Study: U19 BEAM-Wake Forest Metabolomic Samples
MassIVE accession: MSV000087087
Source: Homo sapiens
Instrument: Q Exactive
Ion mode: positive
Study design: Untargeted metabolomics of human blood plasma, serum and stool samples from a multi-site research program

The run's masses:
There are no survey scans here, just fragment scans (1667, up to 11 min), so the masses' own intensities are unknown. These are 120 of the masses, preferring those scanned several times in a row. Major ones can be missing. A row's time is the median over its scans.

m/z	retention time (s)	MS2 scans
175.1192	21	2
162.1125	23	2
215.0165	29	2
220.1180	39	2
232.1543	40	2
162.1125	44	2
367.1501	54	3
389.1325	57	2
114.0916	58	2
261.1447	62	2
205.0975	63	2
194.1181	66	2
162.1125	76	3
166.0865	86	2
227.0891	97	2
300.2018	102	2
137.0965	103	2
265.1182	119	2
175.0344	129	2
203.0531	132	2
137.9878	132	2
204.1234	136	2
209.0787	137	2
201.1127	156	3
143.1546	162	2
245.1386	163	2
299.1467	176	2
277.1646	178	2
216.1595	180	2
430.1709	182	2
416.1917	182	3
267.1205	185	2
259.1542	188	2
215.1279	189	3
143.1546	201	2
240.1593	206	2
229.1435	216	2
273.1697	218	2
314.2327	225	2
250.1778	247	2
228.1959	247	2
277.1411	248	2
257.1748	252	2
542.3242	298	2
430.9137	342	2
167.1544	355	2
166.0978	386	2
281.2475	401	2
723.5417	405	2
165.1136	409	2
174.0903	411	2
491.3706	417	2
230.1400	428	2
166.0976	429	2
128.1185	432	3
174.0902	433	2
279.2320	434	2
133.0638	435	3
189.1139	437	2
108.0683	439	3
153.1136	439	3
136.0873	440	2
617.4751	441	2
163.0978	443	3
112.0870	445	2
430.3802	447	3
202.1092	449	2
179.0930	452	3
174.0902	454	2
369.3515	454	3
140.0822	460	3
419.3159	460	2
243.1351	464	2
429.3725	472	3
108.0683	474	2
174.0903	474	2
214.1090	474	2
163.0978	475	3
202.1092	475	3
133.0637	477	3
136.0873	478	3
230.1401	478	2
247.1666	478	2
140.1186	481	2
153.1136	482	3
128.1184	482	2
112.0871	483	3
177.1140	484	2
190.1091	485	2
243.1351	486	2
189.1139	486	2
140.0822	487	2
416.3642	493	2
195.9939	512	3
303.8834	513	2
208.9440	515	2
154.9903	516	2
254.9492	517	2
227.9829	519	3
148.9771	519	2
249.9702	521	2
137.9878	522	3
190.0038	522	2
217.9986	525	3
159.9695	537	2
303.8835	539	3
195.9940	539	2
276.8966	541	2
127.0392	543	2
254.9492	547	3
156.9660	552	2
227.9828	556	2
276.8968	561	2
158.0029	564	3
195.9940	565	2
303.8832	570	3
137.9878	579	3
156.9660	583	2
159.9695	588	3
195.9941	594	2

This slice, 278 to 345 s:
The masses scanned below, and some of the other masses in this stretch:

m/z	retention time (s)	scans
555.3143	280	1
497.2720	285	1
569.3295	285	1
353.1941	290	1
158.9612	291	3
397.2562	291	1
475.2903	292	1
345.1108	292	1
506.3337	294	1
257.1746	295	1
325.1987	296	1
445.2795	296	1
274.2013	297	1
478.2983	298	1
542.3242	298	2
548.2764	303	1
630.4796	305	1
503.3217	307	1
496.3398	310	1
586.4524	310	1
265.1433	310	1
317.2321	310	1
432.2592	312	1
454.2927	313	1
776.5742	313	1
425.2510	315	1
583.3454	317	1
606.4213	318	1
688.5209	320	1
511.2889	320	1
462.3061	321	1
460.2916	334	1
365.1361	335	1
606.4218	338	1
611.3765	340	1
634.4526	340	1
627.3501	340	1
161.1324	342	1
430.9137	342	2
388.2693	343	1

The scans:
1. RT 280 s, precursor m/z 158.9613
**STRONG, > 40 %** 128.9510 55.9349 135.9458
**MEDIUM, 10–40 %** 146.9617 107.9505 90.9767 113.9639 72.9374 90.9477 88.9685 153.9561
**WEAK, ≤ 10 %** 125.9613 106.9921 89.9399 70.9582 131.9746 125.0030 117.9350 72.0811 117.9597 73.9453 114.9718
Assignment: Reads as inorganic or metal-containing ion. Estimated probability 0.80.

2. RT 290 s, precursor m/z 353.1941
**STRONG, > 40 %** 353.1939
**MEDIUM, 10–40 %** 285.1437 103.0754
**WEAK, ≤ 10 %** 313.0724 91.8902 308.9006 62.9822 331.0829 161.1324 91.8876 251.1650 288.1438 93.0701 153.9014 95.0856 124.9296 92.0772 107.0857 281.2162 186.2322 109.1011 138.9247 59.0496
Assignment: Fragments with one fitting formula: 161.1324 C12H17+, 107.0857 C8H11+, 103.0754 C5H11O2+, 95.0856 C7H11+, 93.0701 C7H9+.

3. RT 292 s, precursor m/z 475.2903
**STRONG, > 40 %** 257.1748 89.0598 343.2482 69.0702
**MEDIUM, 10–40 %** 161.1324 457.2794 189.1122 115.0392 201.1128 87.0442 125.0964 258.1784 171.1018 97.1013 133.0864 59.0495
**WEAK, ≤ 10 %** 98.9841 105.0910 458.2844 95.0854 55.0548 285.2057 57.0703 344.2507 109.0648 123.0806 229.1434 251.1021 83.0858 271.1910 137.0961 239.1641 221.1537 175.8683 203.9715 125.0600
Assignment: Ion C24H43O9+, likely [M+H]+ of C24H42O9; structure open. Estimated probability 0.79.

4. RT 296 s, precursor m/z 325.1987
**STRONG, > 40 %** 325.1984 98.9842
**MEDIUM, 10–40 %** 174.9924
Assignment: Ion C16H30NaO5+, likely [M+Na]+ of C16H30O5; structure open. This ion alone may not settle the call. Estimated probability 0.92.

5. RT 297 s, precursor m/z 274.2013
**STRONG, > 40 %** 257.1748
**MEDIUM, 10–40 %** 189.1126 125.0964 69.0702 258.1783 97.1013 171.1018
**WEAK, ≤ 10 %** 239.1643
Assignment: Ion formula C14H28NO4+; adduct and structure open. Estimated probability 0.99.

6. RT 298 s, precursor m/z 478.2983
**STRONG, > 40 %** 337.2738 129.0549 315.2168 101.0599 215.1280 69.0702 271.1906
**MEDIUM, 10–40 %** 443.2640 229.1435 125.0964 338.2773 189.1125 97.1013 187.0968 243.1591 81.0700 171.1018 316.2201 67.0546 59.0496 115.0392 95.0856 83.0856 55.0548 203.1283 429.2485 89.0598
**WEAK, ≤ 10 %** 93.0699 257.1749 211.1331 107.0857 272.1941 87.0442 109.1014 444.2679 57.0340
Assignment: Fragments with one fitting formula: 129.0549 C6H9O3+, 125.0964 C8H13O+, 101.0599 C5H9O2+, 97.1013 C7H13+, 69.0702 C5H9+.

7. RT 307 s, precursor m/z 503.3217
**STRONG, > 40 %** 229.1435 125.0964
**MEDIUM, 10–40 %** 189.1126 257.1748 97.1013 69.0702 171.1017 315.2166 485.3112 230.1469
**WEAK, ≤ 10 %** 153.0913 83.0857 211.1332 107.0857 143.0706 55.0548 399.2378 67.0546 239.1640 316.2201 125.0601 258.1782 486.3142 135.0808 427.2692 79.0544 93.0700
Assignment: Ion C26H47O9+, likely [M+H]+ of C26H46O9; structure open. Estimated probability 0.79.

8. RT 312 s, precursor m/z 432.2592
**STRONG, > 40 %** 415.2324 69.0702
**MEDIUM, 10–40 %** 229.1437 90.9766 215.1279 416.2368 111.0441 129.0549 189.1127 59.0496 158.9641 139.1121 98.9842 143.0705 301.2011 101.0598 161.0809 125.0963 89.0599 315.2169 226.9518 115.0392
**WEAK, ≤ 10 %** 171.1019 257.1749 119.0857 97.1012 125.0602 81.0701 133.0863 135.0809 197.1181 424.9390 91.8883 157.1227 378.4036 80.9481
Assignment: Ion C21H38NO8+, likely [M+NH4]+ of C21H34O8; structure open. Estimated probability 0.84.

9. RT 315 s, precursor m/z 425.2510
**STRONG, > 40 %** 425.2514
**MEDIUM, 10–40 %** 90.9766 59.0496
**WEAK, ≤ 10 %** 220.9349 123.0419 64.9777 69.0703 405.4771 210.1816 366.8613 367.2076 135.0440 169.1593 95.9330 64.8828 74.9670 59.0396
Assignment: Fragments with one fitting formula: 169.1593 C11H21O+, 69.0703 C5H9+, 59.0496 C3H7O+.

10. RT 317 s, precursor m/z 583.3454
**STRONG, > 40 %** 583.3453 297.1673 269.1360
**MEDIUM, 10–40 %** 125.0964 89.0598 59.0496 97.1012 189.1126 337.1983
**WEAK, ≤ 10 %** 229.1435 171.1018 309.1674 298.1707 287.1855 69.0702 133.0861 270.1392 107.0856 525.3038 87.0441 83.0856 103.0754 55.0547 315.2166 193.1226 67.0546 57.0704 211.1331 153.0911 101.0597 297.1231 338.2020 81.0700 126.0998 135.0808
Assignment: Ion C29H52NaO10+, likely [M+Na]+ of C29H52O10; structure open. Estimated probability 0.92.

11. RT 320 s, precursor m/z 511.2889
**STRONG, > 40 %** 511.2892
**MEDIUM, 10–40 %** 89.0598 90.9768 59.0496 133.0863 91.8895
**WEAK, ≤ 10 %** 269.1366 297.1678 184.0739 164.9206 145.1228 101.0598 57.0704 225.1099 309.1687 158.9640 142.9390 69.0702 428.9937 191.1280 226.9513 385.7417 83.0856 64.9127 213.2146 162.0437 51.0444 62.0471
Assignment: Ion formula probably C25H44NaO9+. This ion alone may not settle the call. Estimated probability 0.61.

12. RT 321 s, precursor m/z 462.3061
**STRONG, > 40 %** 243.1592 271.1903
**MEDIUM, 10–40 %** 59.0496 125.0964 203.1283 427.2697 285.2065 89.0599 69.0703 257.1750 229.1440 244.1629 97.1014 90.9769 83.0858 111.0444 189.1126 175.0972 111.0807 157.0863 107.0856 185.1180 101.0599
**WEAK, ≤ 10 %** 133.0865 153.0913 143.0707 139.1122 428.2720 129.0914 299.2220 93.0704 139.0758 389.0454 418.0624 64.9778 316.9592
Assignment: Neutral losses: H2O + NH3 to 427.2697. Ion formula probably C23H44NO8+. Estimated probability 0.81.

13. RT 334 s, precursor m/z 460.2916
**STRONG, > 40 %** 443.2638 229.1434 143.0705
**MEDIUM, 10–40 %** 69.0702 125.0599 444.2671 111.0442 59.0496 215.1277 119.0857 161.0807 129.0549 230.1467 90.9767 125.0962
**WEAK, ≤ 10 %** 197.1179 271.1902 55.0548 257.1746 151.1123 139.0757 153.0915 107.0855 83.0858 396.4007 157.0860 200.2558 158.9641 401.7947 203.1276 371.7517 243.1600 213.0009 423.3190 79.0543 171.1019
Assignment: Ion C23H42NO8+, likely [M+NH4]+ of C23H38O8; structure open. Estimated probability 0.87.

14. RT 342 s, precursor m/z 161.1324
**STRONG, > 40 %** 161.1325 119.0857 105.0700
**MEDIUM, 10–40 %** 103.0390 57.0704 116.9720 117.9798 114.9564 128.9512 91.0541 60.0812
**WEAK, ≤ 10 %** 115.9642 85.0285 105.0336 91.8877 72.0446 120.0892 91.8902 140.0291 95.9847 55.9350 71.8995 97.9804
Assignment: Neutral losses: C3H6 to 119.0857, C4H8 to 105.0700. Ion formula probably C12H17+. Estimated probability 0.80.

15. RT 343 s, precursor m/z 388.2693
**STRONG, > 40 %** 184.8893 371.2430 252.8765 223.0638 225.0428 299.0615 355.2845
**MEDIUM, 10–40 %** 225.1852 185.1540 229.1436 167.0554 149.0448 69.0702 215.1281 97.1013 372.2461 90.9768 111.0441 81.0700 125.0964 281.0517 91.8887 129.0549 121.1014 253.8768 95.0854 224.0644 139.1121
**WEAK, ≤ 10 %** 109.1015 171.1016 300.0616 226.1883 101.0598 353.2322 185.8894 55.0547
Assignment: Neutral losses: NH3 to 371.2430. Fragments with one fitting formula: 149.0448 C5H9O5+, 111.0441 C6H7O2+, 97.1013 C7H13+, 81.0700 C6H9+, 69.0702 C5H9+.

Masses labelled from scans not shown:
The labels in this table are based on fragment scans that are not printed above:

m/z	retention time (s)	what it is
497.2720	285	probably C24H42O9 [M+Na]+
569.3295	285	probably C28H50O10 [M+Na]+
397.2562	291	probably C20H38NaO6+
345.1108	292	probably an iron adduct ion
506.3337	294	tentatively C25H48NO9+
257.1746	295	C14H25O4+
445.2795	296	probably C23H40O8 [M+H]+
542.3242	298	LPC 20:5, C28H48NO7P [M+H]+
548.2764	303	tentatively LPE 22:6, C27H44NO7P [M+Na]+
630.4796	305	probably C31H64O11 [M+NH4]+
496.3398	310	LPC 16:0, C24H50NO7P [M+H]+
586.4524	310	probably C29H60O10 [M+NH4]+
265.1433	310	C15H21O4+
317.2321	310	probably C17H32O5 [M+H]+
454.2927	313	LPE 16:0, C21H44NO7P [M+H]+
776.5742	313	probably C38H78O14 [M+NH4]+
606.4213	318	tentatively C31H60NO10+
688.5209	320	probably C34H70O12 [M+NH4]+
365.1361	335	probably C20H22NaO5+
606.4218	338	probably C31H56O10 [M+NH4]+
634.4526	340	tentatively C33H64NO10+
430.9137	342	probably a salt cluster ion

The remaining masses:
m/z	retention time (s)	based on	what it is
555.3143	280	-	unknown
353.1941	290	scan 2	unknown
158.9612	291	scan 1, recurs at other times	probably an inorganic or metal-containing ion (perhaps background, or a peak's tail)
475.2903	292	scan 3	probably C24H42O9 [M+H]+
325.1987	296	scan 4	probably C16H30O5 [M+Na]+
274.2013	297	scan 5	C14H28NO4+
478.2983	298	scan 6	unknown
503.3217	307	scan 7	probably C26H46O9 [M+H]+
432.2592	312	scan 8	probably C21H34O8 [M+NH4]+
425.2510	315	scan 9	unknown
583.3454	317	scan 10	probably C29H52O10 [M+Na]+
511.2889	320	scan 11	tentatively C25H44NaO9+
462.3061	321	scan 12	tentatively C23H44NO8+
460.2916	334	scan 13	probably C23H38O8 [M+NH4]+
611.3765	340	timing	probably [M+Na]+ of the molecule that gives 606.4218 (C31H56O10)
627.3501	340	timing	probably [M+K]+ of the molecule that gives 606.4218 (C31H56O10)
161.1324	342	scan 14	tentatively C12H17+
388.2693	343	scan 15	unknown

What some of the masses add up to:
- At 338 s, 3 masses probably come from one molecule, C31H56O10: 606.4218 [M+NH4]+, 611.3765 [M+Na]+ and 627.3501 [M+K]+.